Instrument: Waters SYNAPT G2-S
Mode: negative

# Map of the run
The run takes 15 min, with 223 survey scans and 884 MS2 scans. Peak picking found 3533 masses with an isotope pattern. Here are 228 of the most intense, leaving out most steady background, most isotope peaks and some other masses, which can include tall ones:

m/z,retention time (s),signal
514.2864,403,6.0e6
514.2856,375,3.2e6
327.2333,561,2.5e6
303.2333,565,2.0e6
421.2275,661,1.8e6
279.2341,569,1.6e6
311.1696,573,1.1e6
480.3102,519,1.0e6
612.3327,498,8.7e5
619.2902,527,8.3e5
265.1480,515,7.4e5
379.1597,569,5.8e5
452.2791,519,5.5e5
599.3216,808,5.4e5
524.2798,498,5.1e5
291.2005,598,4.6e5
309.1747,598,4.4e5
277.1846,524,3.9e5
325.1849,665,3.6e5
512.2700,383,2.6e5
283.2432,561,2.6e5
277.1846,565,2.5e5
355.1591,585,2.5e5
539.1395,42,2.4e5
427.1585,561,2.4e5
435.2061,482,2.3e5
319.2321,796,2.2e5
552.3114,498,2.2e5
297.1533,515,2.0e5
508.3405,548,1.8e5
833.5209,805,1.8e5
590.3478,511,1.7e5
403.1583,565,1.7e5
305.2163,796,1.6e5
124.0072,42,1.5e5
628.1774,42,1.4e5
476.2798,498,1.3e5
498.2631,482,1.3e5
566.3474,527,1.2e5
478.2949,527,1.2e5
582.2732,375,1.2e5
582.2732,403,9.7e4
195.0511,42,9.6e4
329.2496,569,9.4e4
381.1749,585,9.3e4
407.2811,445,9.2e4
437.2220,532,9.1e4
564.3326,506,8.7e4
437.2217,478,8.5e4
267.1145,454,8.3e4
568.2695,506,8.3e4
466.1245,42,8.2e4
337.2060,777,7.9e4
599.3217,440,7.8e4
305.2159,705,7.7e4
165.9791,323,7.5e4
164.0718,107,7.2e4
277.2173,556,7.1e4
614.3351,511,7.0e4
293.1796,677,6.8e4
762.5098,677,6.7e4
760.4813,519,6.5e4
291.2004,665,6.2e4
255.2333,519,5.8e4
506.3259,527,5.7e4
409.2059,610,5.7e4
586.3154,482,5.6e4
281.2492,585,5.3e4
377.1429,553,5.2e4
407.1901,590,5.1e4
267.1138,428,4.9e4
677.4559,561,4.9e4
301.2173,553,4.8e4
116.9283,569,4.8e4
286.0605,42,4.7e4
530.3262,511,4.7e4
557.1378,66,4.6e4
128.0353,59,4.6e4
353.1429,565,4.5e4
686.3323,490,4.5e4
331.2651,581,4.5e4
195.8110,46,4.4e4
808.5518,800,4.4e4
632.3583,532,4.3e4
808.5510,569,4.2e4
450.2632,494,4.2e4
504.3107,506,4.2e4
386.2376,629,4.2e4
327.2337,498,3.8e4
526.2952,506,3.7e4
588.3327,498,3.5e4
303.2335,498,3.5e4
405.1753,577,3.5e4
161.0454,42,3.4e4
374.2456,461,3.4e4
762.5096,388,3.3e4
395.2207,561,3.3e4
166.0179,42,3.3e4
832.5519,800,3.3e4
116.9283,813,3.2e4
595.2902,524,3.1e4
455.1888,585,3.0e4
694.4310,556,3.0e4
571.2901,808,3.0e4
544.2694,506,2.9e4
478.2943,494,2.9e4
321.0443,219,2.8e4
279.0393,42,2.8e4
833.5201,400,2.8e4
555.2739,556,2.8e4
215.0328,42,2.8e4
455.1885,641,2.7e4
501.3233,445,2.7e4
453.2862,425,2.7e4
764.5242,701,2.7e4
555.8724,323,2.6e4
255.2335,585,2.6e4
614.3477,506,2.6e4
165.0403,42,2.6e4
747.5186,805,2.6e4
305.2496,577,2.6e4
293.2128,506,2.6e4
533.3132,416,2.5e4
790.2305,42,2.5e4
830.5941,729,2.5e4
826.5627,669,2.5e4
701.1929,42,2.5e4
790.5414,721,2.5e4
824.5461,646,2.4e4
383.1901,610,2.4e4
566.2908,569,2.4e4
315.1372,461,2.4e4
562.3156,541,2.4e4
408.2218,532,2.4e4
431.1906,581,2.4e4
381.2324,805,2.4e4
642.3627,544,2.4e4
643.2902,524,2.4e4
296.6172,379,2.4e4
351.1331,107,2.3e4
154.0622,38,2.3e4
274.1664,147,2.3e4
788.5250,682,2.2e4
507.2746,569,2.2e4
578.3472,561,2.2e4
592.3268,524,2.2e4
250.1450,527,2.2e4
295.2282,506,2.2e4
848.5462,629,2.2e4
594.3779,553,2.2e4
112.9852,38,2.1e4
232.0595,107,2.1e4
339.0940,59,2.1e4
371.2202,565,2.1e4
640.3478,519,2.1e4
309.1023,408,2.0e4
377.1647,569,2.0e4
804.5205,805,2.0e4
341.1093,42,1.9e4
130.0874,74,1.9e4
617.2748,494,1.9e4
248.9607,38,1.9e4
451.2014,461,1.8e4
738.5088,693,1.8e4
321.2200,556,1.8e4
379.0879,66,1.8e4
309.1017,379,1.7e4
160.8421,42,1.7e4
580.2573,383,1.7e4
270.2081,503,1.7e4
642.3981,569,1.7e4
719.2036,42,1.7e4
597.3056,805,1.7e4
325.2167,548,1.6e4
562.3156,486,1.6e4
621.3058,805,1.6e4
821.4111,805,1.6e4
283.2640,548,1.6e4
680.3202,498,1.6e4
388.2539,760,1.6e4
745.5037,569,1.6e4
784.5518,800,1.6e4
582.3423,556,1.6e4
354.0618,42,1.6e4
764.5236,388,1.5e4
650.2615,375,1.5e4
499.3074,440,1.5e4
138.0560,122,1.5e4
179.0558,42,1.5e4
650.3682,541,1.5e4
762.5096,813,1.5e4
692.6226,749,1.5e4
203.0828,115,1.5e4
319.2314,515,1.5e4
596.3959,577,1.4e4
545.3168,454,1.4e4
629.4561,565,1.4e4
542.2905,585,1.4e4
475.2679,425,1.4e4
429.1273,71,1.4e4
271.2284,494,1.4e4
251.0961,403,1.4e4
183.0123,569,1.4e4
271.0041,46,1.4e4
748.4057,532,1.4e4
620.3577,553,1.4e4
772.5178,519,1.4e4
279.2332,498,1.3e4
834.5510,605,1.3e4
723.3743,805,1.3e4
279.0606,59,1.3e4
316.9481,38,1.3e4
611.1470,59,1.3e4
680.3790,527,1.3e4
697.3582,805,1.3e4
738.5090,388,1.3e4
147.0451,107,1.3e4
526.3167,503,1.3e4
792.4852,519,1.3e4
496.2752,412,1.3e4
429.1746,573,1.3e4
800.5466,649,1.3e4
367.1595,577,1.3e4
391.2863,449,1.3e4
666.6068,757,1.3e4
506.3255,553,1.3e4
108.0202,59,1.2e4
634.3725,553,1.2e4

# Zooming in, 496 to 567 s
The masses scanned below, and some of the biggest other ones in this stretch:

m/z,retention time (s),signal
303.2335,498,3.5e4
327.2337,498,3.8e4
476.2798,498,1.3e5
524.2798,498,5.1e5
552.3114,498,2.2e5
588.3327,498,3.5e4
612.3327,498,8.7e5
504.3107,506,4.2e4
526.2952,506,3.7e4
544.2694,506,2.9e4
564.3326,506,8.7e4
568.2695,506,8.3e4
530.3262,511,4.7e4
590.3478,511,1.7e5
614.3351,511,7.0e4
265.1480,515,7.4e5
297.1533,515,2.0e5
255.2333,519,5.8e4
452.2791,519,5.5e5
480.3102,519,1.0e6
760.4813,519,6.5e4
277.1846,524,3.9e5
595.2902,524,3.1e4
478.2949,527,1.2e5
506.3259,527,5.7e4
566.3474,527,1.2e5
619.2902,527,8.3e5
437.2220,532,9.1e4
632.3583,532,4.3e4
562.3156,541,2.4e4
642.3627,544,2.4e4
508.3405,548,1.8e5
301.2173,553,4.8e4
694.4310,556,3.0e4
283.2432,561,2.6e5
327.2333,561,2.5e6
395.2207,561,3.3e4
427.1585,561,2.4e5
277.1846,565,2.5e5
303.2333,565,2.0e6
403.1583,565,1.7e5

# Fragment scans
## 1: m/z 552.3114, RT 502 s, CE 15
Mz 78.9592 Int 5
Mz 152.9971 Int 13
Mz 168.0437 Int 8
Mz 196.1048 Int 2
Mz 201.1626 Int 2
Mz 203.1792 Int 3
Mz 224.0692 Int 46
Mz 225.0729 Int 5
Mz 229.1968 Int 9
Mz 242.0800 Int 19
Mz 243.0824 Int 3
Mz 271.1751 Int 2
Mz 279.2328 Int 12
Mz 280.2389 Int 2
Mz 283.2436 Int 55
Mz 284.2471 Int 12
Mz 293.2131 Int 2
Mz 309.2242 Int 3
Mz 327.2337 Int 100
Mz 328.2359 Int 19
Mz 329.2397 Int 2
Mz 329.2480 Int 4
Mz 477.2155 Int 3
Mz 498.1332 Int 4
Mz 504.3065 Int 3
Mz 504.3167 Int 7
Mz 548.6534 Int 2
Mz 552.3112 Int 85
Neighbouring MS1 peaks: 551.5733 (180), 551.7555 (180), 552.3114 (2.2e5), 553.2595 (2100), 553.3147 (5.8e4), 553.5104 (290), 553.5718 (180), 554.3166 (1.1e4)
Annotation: Ion formula C29H47NO7P-; adduct and structure open. (p = 0.97). Class: Glycerophospholipids.
Annotated peaks: 552.3112 = C29H47NO7P- precursor; 327.2337 = C22H31O2-; 283.2436 = C21H31-; 279.2328 = C18H31O2-; 242.0800 = C7H17NO6P-; 229.1968 = C17H25-; 224.0692 = C7H15NO5P-; 168.0437 = C4H11NO4P-; 78.9592 = O3P-

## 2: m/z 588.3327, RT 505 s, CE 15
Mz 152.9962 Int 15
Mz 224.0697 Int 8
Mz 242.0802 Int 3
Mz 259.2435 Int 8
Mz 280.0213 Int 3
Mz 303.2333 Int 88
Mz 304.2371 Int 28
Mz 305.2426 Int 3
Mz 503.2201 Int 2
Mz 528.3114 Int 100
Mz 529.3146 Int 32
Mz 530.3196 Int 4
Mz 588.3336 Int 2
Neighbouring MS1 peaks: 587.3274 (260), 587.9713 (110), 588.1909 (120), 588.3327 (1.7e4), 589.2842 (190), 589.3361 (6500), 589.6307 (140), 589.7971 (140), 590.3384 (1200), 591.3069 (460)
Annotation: Lipid: LPC 20:4 (C28H50NO7P, [M+HCOO]-). The chain is known only by its carbons and double bonds.
Annotated peaks: 588.3336 = C29H51NO9P- precursor; 528.3114 = C27H47NO7P- (C2H4O2 lost); 303.2333 = C20H31O2-; 259.2435 = C19H31-; 224.0697 = C7H15NO5P-; 152.9962 = C3H6O5P-

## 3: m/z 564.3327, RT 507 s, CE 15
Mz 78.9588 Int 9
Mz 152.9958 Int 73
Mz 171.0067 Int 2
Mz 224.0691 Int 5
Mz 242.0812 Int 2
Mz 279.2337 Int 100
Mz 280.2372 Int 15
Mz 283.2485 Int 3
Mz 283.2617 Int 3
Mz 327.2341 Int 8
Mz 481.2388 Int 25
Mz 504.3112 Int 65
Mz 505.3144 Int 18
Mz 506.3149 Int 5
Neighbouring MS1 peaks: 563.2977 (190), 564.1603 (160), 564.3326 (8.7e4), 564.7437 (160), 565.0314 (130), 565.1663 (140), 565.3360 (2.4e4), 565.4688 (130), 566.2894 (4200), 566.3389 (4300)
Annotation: lysophosphatidylcholine; LPC 18:2; C26H50NO7P; [M+HCOO]-. Double-bond position and branching are not determined.
Annotated peaks: 504.3112 = C25H47NO7P- (C2H4O2 lost); 279.2337 = C18H31O2-; 224.0691 = C7H15NO5P-; 152.9958 = C3H6O5P-; 78.9588 = O3P-

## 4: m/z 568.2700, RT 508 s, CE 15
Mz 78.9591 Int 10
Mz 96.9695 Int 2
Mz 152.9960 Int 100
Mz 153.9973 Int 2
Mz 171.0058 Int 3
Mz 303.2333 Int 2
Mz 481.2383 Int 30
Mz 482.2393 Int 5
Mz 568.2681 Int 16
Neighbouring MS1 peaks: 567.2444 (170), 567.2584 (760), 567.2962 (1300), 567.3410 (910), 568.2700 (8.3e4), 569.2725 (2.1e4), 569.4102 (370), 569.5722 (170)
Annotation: A weak lead: LPS 22:6, C28H44NO9P, [M-H]-. (p = 0.55).
Annotated peaks: 568.2681 = C28H43NO9P- precursor; 152.9960 = C3H6O5P-; 78.9591 = O3P-

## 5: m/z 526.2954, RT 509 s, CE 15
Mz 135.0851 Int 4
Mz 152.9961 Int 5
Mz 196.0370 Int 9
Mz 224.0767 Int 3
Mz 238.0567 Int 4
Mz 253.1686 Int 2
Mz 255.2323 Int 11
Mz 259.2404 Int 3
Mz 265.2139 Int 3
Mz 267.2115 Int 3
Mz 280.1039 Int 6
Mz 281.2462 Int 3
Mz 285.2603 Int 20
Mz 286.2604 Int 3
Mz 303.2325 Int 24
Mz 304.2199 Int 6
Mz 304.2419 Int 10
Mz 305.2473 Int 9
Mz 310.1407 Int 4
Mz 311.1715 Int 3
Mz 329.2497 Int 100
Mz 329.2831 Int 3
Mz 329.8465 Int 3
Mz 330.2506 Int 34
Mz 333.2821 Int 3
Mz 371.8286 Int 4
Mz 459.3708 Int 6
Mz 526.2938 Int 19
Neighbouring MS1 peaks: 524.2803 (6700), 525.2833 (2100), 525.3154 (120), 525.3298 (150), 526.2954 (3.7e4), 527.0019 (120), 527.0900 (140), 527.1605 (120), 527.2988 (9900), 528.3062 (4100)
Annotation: [M-H]- of LPE 22:5, C27H46NO7P (rule-based lipid annotation).
Annotated peaks: 526.2938 = C27H45NO7P- precursor; 329.2497 = C22H33O2- (C5H12NO5P lost); 303.2325 = C20H31O2-; 255.2323 = C16H31O2-; 152.9961 = C3H6O5P-

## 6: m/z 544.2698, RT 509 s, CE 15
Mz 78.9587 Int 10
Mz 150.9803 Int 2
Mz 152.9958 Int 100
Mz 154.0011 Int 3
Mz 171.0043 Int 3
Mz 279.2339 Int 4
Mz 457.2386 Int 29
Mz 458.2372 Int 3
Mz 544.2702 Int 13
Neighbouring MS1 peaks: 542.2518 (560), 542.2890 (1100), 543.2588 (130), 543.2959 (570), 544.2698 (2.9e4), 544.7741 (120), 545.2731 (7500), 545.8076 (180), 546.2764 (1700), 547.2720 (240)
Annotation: [M-H]- of LPS 20:4, C26H44NO9P. (p = 0.94).
Annotated peaks: 544.2702 = C26H43NO9P- precursor; 279.2339 = C18H31O2-; 152.9958 = C3H6O5P-; 78.9587 = O3P-

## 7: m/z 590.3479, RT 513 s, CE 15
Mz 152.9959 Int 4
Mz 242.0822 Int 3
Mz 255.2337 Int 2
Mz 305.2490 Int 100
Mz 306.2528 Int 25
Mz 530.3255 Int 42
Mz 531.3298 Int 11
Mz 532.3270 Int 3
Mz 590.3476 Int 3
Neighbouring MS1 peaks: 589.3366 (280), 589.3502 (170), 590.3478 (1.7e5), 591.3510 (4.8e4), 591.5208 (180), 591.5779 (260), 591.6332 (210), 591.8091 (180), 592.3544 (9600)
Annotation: Fragments are those of a lysophosphatidylcholine. Mass fits LPC 20:3, C28H52NO7P, as [M+HCOO]-.
Annotated peaks: 590.3476 = C29H53NO9P- precursor; 530.3255 = C27H49NO7P- (C2H4O2 lost); 305.2490 = C20H33O2-

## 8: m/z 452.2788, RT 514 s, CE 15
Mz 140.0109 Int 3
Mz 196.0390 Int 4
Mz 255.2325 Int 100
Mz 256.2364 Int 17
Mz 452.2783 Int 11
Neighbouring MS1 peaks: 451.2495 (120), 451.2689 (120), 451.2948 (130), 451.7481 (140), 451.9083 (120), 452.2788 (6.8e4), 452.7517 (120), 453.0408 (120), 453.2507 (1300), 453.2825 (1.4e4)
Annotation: Level 3: LPE 16:0 | C21H44NO7P | [M-H]-. Branching and the place of the chain on the backbone are not determined.
Annotated peaks: 452.2783 = C21H43NO7P- precursor; 255.2325 = C16H31O2- (C5H12NO5P lost); 196.0390 = C5H11NO5P-

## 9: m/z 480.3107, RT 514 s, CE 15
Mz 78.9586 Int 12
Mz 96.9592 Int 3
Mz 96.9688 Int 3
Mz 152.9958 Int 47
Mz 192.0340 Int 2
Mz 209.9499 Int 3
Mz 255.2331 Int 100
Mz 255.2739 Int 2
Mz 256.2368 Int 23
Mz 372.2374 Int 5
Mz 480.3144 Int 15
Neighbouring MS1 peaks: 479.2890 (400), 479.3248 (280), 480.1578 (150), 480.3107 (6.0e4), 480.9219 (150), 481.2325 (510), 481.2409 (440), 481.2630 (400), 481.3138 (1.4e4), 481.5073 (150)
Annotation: Ion C23H47NO7P-, likely [M-H]- of C23H48NO7P; structure open. (p = 0.79). Class: Glycerophospholipids.
Possible structures for C23H48NO7P [M-H]- (probability): CCCCCCCCCCCCCCCC(=O)OCC(O)COP(=O)(O)OCCN(C)C 26%; CCCCCCCCCCCCCCCC(=O)OC(COCC)COP(=O)(O)OCCN 5%; none of these 69%
Annotated peaks: 480.3144 = C23H47NO7P- precursor; 255.2331 = C16H31O2-; 152.9958 = C3H6O5P-; 78.9586 = O3P-

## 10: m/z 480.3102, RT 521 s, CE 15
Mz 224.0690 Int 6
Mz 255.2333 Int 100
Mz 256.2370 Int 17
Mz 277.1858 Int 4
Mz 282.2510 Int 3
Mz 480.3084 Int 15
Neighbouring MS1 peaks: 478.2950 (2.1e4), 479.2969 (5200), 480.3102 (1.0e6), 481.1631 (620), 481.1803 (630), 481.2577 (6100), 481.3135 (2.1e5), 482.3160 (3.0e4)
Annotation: Ion C23H47NO7P-, likely [M-H]- of C23H48NO7P; structure open. (p = 0.99). Class: Glycerophospholipids.
Annotated peaks: 480.3084 = C23H47NO7P- precursor; 255.2333 = C16H31O2-; 224.0690 = C7H15NO5P-

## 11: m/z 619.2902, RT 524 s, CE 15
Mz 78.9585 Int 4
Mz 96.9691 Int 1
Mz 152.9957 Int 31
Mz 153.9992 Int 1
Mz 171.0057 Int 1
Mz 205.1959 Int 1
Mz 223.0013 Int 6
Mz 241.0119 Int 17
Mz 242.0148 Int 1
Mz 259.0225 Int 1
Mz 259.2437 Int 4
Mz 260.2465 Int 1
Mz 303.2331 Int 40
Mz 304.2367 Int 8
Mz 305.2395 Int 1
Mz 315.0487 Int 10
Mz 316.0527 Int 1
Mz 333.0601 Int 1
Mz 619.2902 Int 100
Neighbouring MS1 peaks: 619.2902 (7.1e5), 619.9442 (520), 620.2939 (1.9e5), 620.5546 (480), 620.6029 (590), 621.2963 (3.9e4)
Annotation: LPI 20:4, C29H49O12P, [M-H]-; lysophosphatidylinositol by its class-specific fragments.
Annotated peaks: 619.2902 = C29H48O12P- precursor; 315.0487 = C9H16O10P-; 303.2331 = C20H31O2-; 259.2437 = C19H31-; 241.0119 = C6H10O8P-; 223.0013 = C6H8O7P-; 152.9957 = C3H6O5P-; 78.9585 = O3P-

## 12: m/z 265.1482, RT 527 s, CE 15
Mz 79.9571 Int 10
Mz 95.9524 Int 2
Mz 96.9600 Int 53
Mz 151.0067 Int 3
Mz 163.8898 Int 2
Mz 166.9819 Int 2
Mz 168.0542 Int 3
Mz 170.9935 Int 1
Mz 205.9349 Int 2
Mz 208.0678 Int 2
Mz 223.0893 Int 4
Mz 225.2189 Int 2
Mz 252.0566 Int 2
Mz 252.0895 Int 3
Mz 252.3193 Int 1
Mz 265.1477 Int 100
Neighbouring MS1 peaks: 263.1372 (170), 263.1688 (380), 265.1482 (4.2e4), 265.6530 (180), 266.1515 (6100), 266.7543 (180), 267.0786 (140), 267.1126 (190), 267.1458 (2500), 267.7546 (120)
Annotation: Best ion formula, uncertain: C12H25O4S-. (p = 0.69). Class: Organic sulfuric acids and derivatives. A better scan would help confirm this.
Possible structures for C12H26O4S [M-H]- (probability): Dodecyl sulfate, CCCCCCCCCCCCOS(=O)(=O)O 14%; none of these 86%
Annotated peaks: 265.1477 = C12H25O4S- precursor; 151.0067 = C4H7O4S- (C8H18 lost); 96.9600 = HO4S- (C12H24 lost)

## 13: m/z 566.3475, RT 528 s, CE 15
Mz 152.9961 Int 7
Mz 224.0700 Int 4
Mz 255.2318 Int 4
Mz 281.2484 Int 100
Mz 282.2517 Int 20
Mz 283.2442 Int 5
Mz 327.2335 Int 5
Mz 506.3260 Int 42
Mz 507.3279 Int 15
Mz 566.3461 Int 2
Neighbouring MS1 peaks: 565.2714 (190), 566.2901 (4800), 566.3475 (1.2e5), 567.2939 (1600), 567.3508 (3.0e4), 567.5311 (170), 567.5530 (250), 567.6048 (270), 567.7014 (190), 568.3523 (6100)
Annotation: Fragments are those of a lysophosphatidylcholine. Mass fits LPC 18:1, C26H52NO7P, as [M+HCOO]-.
Annotated peaks: 566.3461 = C27H53NO9P- precursor; 506.3260 = C25H49NO7P- (C2H4O2 lost); 283.2442 = C21H31-; 281.2484 = C18H33O2-; 224.0700 = C7H15NO5P-; 152.9961 = C3H6O5P-

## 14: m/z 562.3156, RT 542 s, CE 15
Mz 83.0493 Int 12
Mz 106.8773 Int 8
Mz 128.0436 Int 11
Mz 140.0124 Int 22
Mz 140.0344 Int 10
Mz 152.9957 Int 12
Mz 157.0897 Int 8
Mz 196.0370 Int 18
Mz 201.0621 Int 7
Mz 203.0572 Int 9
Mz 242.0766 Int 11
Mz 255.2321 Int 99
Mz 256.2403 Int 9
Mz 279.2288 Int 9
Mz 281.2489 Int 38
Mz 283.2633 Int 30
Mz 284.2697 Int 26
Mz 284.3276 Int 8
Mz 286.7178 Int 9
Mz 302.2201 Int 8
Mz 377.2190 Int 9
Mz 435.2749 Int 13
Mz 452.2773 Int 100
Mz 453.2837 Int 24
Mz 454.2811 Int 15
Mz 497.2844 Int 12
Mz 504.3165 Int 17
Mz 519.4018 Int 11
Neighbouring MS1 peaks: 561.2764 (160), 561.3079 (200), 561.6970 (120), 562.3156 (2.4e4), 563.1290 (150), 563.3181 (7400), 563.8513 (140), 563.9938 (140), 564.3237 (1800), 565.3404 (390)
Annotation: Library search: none. Formula: undetermined.

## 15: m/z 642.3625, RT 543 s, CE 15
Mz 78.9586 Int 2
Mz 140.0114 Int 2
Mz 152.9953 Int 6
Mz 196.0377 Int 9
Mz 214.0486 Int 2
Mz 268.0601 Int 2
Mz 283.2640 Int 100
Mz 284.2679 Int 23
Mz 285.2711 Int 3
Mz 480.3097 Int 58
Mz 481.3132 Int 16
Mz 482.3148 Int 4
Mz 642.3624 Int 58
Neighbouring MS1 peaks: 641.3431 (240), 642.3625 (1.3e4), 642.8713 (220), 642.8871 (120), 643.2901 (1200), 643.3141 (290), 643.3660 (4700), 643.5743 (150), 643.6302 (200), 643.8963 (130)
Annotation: Ion C29H57NO12P-, likely [M-H]- of C29H58NO12P; structure open. (p = 0.96). Class: Glycerophospholipids.
Possible structures for C29H58NO12P [M-H]- (probability): CCCCCCCCCCCCCCCCCC(=O)OCC(O)COP(=O)(O)OCCNCC1(O)OCC(O)C(O)C1O 35%; CCCCCCCCCCCCCCCCCC(=O)OC(CO)COP(=O)(O)OCCNCC1(O)OCC(O)C(O)C1O 15%; CCCCCCCCCCCCCCCCCC(=O)OC(COC1OC(CO)C(O)C(O)C1O)COP(=O)(O)OCCN (in silico) 3%; none of these 47%
Annotated peaks: 642.3624 = C29H57NO12P- precursor; 480.3097 = C23H47NO7P- (C6H10O5 lost); 283.2640 = C18H35O2-; 196.0377 = C5H11NO5P-; 152.9953 = C3H6O5P-

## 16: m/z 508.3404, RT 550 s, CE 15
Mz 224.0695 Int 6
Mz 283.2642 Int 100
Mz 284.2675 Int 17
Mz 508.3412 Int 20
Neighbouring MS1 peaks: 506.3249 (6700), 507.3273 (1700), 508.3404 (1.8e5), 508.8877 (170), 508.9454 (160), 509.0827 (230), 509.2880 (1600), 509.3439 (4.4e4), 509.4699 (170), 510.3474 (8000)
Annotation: Ion C25H51NO7P-, likely [M-H]- of C25H52NO7P; structure open. (p = 0.97). Class: Glycerophospholipids.
Possible structures for C25H52NO7P [M-H]- (probability): CCCCCCCCCCCCCCCCCC(=O)OCC(O)COP(=O)(O)OCCN(C)C 47%; none of these 53%
Annotated peaks: 508.3412 = C25H51NO7P- precursor; 283.2642 = C18H35O2-; 224.0695 = C7H15NO5P-

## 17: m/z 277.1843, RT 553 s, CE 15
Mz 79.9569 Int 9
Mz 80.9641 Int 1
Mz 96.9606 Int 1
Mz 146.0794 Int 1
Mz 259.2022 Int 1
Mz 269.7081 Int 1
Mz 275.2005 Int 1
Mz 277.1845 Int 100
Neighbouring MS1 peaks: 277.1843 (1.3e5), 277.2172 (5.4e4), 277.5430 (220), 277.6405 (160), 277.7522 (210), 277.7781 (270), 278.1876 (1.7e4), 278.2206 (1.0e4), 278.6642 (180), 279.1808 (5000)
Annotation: Ion C14H29O3S-, likely [M-H]- of C14H30O3S; structure open. A better scan would help confirm this. (p = 0.86).
Possible structures for C14H30O3S [M-H]- (probability): tetradecane-1-sulfonic acid, CCCCCCCCCCCCCCS(=O)(=O)O 37%; tetradecane-6-sulfonic acid, CCCCCCCCC(CCCCC)S(=O)(=O)O 3%; tetradecane-5-sulfonic acid, CCCCCCCCCC(CCCC)S(=O)(=O)O 3%; none of these 57%

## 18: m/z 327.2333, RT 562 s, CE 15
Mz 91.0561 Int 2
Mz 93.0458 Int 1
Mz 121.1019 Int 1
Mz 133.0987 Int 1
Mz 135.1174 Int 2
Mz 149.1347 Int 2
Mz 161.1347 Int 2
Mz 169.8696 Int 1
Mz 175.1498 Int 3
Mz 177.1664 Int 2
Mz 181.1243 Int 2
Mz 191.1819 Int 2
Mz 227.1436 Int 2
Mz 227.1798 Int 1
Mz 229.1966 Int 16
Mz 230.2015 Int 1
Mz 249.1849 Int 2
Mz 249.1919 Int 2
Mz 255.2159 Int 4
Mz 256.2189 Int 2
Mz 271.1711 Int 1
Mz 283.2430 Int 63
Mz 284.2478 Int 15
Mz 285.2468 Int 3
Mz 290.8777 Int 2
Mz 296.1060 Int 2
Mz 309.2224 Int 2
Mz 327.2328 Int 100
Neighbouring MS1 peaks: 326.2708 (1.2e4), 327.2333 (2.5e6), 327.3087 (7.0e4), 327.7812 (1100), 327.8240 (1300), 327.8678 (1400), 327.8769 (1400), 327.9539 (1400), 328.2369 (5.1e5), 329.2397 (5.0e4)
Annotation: [M-H]- of FA 22:6, C22H32O2. (p = 0.90).
Annotated peaks: 327.2328 = C22H31O2- precursor; 283.2430 = C21H31- (CO2 lost); 229.1966 = C17H25- (C5H6O2 lost); 175.1498 = C13H19- (C9H12O2 lost)

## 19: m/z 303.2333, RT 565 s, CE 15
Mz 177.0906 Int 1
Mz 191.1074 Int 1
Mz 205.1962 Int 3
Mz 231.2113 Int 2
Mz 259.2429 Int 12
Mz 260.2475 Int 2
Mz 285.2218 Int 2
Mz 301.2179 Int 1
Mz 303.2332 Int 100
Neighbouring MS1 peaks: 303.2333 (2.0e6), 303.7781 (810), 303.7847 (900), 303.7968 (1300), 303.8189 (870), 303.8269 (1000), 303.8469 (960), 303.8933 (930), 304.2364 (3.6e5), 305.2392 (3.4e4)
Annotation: [M-H]- of C20H32O2. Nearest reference: FA 20:4; the fit is partial. (fatty acid).
Annotated peaks: 303.2332 = C20H31O2- precursor; 285.2218 = C20H29O- (H2O lost); 259.2429 = C19H31- (CO2 lost); 231.2113 = C17H27- (C3H4O2 lost); 205.1962 = C15H25- (C5H6O2 lost); 191.1074 = C12H15O2- (C8H16 lost)

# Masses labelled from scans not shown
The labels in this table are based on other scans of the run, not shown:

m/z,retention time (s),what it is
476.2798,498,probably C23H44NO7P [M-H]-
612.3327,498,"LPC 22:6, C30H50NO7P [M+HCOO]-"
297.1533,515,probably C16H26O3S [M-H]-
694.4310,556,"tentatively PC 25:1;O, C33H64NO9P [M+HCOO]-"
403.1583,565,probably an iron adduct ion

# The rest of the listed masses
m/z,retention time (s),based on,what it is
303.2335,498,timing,probably an in-source fragment of the molecule that gives 588.3327 (LPC 20:4)
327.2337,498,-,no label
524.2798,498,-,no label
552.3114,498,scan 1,C29H47NO7P-
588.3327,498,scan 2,"LPC 20:4, C28H50NO7P [M+HCOO]-"
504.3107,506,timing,probably an in-source fragment of the molecule that gives 564.3326 (LPC 18:2)
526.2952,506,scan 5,"LPE 22:5, C27H46NO7P [M-H]-"
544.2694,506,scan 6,"LPS 20:4, C26H44NO9P [M-H]-"
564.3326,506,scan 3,"LPC 18:2, C26H50NO7P [M+HCOO]-"
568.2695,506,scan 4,"tentatively LPS 22:6, C28H44NO9P [M-H]-"
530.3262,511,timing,probably an in-source fragment of the molecule that gives 590.3478 (LPC 20:3)
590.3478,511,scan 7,"LPC 20:3, C28H52NO7P [M+HCOO]-"
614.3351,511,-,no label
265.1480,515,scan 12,tentatively C12H25O4S-
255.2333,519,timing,probably an in-source fragment of the molecule that gives 452.2791 (LPE 16:0)
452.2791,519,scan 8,"LPE 16:0, C21H44NO7P [M-H]-"
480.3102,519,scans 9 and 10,probably C23H48NO7P [M-H]-
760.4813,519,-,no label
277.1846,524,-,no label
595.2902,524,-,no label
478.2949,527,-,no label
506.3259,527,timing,probably an in-source fragment of the molecule that gives 566.3474 (LPC 18:1)
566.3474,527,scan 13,"LPC 18:1, C26H52NO7P [M+HCOO]-"
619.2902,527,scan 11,"LPI 20:4, C29H49O12P [M-H]-"
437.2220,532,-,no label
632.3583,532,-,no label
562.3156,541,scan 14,no label
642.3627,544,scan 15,probably C29H58NO12P [M-H]-
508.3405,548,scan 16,probably C25H52NO7P [M-H]-
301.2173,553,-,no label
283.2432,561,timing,probably an in-source fragment of the molecule that gives 327.2333 (FA 22:6)
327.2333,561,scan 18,"FA 22:6, C22H32O2 [M-H]-"
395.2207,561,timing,probably [M-H+HCOONa]- of the molecule that gives 327.2333 (FA 22:6)
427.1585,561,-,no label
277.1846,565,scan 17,probably C14H30O3S [M-H]-
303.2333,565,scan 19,"tentatively FA 20:4 or an isomer, C20H32O2 [M-H]-"

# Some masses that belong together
- At 498 s, 2 masses probably come from one molecule, LPC 20:4 (C28H50NO7P): 588.3327 [M+HCOO]- and 303.2335 fragment.
- At 506 s, 2 masses probably come from one molecule, LPC 18:2 (C26H50NO7P): 564.3326 [M+HCOO]- and 504.3107 fragment.
- At 511 s, 2 masses probably come from one molecule, LPC 20:3 (C28H52NO7P): 590.3478 [M+HCOO]- and 530.3262 fragment.
- At 519 s, 2 masses probably come from one molecule, LPE 16:0 (C21H44NO7P): 452.2791 [M-H]- and 255.2333 fragment.
- At 527 s, 2 masses probably come from one molecule, LPC 18:1 (C26H52NO7P): 566.3474 [M+HCOO]- and 506.3259 fragment.
- At 561 s, 3 masses probably come from one molecule, FA 22:6 (C22H32O2): 327.2333 [M-H]-, 395.2207 [M-H+HCOONa]- and 283.2432 fragment.